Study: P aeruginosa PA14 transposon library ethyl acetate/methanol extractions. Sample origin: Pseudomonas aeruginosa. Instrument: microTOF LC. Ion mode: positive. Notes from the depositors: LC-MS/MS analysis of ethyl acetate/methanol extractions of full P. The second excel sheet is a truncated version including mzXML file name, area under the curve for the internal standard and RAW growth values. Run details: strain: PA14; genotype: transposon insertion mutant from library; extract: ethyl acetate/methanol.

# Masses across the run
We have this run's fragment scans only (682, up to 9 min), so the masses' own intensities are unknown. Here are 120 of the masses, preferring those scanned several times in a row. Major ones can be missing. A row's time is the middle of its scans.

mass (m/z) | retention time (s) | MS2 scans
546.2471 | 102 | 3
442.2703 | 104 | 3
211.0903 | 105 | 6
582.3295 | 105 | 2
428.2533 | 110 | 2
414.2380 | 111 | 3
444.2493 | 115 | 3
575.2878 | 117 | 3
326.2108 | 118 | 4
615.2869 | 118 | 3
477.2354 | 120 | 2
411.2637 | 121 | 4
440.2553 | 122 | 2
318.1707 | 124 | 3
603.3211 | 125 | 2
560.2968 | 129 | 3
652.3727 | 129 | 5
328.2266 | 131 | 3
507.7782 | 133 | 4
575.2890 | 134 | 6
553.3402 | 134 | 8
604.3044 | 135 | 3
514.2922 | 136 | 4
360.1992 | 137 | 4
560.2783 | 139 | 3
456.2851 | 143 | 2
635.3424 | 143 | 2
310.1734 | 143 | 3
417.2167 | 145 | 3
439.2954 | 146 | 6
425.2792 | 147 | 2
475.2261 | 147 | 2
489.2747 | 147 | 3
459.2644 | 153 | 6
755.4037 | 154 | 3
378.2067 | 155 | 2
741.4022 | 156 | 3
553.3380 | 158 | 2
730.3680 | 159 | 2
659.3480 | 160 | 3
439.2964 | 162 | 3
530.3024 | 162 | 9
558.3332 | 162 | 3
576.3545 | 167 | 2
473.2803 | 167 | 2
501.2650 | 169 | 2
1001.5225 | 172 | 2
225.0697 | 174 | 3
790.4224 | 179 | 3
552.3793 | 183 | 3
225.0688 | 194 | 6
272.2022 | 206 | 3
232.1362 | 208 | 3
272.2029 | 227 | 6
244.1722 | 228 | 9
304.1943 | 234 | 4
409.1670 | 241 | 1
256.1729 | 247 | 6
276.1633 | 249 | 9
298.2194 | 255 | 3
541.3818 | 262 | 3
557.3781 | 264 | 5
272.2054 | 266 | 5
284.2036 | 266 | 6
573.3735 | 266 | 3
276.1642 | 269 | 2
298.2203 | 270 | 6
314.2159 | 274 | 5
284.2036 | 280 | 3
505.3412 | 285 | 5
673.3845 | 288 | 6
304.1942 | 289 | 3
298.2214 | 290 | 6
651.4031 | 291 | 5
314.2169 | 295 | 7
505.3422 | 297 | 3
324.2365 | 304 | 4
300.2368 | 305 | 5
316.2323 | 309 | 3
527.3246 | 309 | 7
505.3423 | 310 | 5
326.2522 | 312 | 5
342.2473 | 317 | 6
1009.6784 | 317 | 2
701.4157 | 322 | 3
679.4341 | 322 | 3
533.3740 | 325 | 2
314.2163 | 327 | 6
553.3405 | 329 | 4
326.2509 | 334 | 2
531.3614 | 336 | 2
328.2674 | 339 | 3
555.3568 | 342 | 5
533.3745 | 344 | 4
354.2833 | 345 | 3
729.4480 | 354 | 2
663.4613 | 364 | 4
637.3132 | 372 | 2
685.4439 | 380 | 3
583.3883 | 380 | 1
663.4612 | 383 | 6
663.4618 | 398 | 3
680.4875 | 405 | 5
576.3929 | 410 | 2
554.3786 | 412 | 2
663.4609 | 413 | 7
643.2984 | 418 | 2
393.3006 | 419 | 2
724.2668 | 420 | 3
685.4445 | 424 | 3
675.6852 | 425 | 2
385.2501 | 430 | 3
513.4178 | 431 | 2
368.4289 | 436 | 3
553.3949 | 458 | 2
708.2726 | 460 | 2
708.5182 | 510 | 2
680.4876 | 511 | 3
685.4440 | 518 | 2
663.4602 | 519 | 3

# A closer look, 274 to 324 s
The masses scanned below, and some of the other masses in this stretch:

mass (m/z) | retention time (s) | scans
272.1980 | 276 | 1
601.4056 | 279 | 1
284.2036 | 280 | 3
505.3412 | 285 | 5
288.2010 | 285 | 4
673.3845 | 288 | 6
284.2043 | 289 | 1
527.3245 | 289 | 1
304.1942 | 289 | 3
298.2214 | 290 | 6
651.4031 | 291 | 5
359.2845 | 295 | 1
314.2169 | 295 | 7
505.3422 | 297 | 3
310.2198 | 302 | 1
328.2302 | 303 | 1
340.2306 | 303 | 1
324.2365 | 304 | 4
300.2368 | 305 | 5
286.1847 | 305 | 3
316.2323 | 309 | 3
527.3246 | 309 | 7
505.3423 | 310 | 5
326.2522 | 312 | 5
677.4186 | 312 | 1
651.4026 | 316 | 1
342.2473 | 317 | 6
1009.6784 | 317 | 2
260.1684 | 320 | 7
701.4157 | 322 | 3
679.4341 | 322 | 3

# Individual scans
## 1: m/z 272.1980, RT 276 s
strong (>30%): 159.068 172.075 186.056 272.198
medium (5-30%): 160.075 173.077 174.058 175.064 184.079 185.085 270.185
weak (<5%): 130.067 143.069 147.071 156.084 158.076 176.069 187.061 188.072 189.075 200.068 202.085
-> Likely formula C18H25NO ([M+H]+, ion C18H26NO+).

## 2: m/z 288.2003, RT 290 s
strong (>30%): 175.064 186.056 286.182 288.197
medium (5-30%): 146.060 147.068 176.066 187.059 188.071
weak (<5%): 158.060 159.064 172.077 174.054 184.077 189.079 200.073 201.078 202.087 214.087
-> Likely calcium adduct ion: CaC17H30N+.

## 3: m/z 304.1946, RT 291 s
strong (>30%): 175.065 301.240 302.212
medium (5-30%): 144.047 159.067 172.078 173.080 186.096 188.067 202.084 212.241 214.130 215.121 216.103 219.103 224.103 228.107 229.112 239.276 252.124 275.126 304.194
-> Ion formula C18H26NO3+; adduct and structure open. This scan alone may not settle the call. Some main peaks are unassigned, so the spectrum may be mixed.

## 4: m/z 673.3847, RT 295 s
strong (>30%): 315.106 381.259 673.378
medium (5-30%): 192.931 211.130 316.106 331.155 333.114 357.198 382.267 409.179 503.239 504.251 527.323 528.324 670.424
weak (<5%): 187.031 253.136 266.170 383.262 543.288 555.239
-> [M+Na]+ of C32H58O13; a weak lead is Rha-Rha-C10-C10, CCCCCCCC(CC(=O)O)OC(=O)CC(CCCCCCC)OC1OC(C)C(O)C(O)C1OC1OC(C)C(O)C(O)C1O or something close to it. Likely class: Fatty Acyls.
Peak assignments: 381.259 C20H38NaO5+; 409.179 C19H30NaO8+; 673.378 C32H58NaO13+ (precursor)

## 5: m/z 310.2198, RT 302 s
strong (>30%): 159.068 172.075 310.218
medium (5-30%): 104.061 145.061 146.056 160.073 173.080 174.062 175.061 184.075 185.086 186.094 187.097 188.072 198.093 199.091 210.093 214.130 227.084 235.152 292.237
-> Likely formula C21H27NO ([M+H]+, ion C21H28NO+).
Peak assignments: 172.075 C11H10NO+ (C10H18 lost); 184.075 C12H10NO+ (C9H18 lost); 198.093 C13H12NO+ (C8H16 lost); 210.093 C14H12NO+ (C7H16 lost); 310.218 C21H28NO+ (precursor)
Candidates for C21H27NO [M+H]+, with the chance of each: 0.12 CCCCCC=CCC=CCCc1cc(=O)c2ccccc2[nH]1 (in silico); 0.03 1-methyl-2-undeca-1,5-dienylquinolin-4-one, CCCCCC=CCCC=Cc1cc(=O)c2ccccc2n1C; 0.85 other

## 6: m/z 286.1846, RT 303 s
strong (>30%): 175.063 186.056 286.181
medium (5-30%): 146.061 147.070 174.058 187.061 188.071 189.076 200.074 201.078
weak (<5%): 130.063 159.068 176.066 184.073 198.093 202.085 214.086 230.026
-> Likely calcium adduct ion: CaC15H29NNa+.

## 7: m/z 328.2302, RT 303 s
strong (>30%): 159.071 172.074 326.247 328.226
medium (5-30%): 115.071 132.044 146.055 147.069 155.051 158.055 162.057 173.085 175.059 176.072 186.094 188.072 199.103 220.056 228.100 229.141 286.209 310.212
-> Ion formula probably C21H30NO2+. This scan alone may not settle the call. Some main peaks are unassigned, so the spectrum may be mixed.

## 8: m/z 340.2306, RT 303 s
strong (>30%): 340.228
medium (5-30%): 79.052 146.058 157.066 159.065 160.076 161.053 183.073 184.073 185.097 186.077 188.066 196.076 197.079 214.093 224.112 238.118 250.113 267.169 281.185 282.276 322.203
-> Ion formula C22H30NO2+; adduct and structure open. This scan alone may not settle the call.

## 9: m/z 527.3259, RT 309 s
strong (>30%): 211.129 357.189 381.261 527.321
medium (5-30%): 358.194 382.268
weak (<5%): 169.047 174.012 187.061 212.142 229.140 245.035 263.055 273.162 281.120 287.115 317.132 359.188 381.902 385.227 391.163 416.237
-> [M+Na]+ of C26H48O9; probably Rha-C10-C10, CCCCCCCC(CC(=O)O)OC(=O)CC(CCCCCCC)OC1OC(C)C(O)C(O)C1O or a near isomer. Likely class: Fatty Acyls.
Peak assignments: 169.047 C6H10NaO4+; 187.061 C8H11O5+; 211.129 C10H20NaO3+; 381.261 C20H38NaO5+ (C6H10O4 lost); 385.227 C20H33O7+; 527.321 C26H48NaO9+ (precursor)

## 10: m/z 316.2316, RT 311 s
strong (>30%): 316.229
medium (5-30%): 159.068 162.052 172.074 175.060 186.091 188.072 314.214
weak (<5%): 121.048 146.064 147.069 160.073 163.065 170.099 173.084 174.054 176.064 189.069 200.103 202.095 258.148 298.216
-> Ion formula probably C20H30NO2+.
Peak assignments: 172.074 C11H10NO+ (C9H20O lost); 174.054 C10H8NO2+ (C10H22 lost); 186.091 C12H12NO+ (C8H18O lost); 188.072 C11H10NO2+ (C9H20 lost); 258.148 C16H20NO2+ (C4H10 lost); 298.216 C20H28NO+ (H2O lost); 316.229 C20H30NO2+ (precursor)

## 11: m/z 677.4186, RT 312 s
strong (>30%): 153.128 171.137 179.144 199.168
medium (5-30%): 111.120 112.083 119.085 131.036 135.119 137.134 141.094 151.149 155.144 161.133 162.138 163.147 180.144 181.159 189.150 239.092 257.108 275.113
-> Ion formula probably C34H61O13+. This scan alone may not settle the call.
Peak assignments: 119.085 C9H11+; 131.036 C5H7O4+; 137.134 C10H17+; 151.149 C11H19+; 153.128 C10H17O+; 155.144 C10H19O+; 161.133 C12H17+; 163.147 C12H19+; 171.137 C10H19O2+; 179.144 C12H19O+; 181.159 C12H21O+; 189.150 C10H21O3+; 199.168 C12H23O2+; 239.092 C12H15O5+; 275.113 C12H19O7+
Candidates for C34H60O13 [M+H]+, with the chance of each: 0.18 CCCCCC=CCCC(CC(=O)OC(CCCCCCC)CC(=O)O)OC1OC(C)C(O)C(O)C1OC1OC(C)C(O)C(O)C1O; 0.11 CCCCCCC=CCC(CC(=O)O)OC(=O)CC(CCCCCCC)OC1OC(C)C(O)C(O)C1OC1OC(C)C(O)C(O)C1O; 0.71 other

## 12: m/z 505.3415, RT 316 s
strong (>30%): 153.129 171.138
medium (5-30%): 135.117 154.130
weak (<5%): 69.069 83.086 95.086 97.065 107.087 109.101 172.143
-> Elutes with scan 9, and together they fit one molecule, C26H48O9, as [M+Na]+ there and [M+H]+ here. [M+H]+ of C26H48O9; probably Rha-C10-C10, CCCCCCCC(CC(=O)O)OC(=O)CC(CCCCCCC)OC1OC(C)C(O)C(O)C1O or a near isomer. Likely class: Fatty Acyls.
Peak assignments: 135.117 C10H15+; 153.129 C10H17O+; 171.138 C10H19O2+

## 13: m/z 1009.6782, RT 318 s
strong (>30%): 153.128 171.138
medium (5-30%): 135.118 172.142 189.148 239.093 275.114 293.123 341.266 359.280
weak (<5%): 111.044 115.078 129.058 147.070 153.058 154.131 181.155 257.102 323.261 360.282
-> [2M+H]+ of C26H48O9; a weak lead is Rha-C10-C10, CCCCCCCC(CC(=O)O)OC(=O)CC(CCCCCCC)OC1OC(C)C(O)C(O)C1O or something close to it. Another ion of the same compound would help confirm this.
Peak assignments: 111.044 C6H7O2+; 135.118 C10H15+; 153.128 C10H17O+; 171.138 C10H19O2+; 189.148 C10H21O3+; 239.093 C12H15O5+; 257.102 C12H17O6+; 275.114 C12H19O7+; 293.123 C12H21O8+; 341.266 C20H37O4+; 359.280 C20H39O5+

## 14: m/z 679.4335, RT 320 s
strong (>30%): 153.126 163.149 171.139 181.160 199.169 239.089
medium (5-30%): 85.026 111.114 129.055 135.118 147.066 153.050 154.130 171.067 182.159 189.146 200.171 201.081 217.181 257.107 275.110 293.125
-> [M+H]+ of C34H62O13; a weak lead is CCCCCCCCCC(CC(=O)OC(CCCCCCC)CC(=O)O)OC1OC(C)C(O)C(O)C1OC1OC(C)C(O)C(O)C1O or something close to it. Likely class: Fatty Acyls.
Peak assignments: 129.055 C6H9O3+; 135.118 C10H15+; 147.066 C6H11O4+; 153.126 C10H17O+; 163.149 C12H19+; 171.139 C10H19O2+; 181.160 C12H21O+; 199.169 C12H23O2+; 217.181 C12H25O3+; 239.089 C12H15O5+; 293.125 C12H21O8+
Candidates for C34H62O13 [M+H]+, with the chance of each: 0.18 CCCCCCCCCC(CC(=O)OC(CCCCCCC)CC(=O)O)OC1OC(C)C(O)C(O)C1OC1OC(C)C(O)C(O)C1O; 0.14 CCCCCCCCCC(CC(=O)O)OC(=O)CC(CCCCCCC)OC1OC(C)C(O)C(O)C1OC1OC(C)C(O)C(O)C1O; 0.68 other

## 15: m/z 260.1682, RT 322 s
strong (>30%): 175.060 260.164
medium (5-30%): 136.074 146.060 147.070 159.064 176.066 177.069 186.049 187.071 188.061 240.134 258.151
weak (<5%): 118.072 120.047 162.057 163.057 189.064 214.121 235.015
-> Ion formula probably C16H22NO2+.

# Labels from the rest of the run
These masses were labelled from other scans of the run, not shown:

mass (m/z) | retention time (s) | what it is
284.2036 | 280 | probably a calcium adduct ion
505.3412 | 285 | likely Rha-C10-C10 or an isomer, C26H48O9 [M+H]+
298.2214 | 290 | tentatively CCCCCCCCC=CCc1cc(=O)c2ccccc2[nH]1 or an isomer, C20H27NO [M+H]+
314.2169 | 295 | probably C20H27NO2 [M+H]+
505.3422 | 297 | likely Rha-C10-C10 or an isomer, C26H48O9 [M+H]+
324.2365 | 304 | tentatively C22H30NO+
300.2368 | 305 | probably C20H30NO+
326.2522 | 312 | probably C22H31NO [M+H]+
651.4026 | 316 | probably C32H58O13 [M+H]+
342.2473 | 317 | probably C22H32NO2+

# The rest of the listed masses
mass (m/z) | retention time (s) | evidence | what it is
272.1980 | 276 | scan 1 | probably C18H25NO [M+H]+
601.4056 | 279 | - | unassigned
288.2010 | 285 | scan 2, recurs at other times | probably a calcium adduct ion (perhaps background, or a peak's tail)
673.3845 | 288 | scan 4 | tentatively Rha-Rha-C10-C10 or an isomer, C32H58O13 [M+Na]+
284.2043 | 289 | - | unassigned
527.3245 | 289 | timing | probably [M+Na]+ of the molecule that gives 505.3412 (likely Rha-C10-C10 or an isomer)
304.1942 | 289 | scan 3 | probably C18H26NO3+ (the spectrum may be mixed)
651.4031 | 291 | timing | probably [M+H]+ of the molecule that gives 673.3845 (tentatively Rha-Rha-C10-C10 or an isomer)
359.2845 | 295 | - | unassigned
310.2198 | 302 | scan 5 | probably C21H27NO [M+H]+
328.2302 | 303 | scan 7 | tentatively C21H30NO2+ (the spectrum may be mixed)
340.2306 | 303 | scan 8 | probably C22H30NO2+
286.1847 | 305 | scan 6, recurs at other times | probably a calcium adduct ion (perhaps background, or a peak's tail)
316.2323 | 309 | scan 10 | tentatively C20H30NO2+
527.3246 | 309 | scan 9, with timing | probably [M+Na]+ of the molecule that gives 505.3423 (likely Rha-C10-C10 or an isomer)
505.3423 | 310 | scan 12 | likely Rha-C10-C10 or an isomer, C26H48O9 [M+H]+
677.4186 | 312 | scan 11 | tentatively C34H61O13+
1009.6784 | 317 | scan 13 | tentatively Rha-C10-C10 or an isomer, C26H48O9 [2M+H]+
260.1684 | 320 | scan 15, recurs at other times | tentatively C16H22NO2+ (perhaps background, or a peak's tail)
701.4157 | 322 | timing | probably [M+Na]+ of the molecule that gives 679.4341 (C34H62O13)
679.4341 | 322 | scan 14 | tentatively CCCCCCCCCC(CC(=O)OC(CCCCCCC)CC(=O)O)OC1OC(C)C(O)C(O)C1OC1OC(C)C(O)C(O)C1O or an isomer, C34H62O13 [M+H]+

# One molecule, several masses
- At 285 s, 2 masses probably come from one molecule, likely Rha-C10-C10 or an isomer (C26H48O9): 505.3412 [M+H]+ and 527.3245 [M+Na]+.
- At 288 s, 2 masses probably come from one molecule, tentatively Rha-Rha-C10-C10 or an isomer (C32H58O13): 673.3845 [M+Na]+ and 651.4031 [M+H]+.
- At 310 s, 2 masses probably come from one molecule, likely Rha-C10-C10 or an isomer (C26H48O9): 505.3423 [M+H]+ and 527.3246 [M+Na]+.
- At 322 s, 2 masses probably come from one molecule, tentatively CCCCCCCCCC(CC(=O)OC(CCCCCCC)CC(=O)O)OC1OC(C)C(O)C(O)C1OC1OC(C)C(O)C(O)C1O or an isomer (C34H62O13): 679.4341 [M+H]+ and 701.4157 [M+Na]+.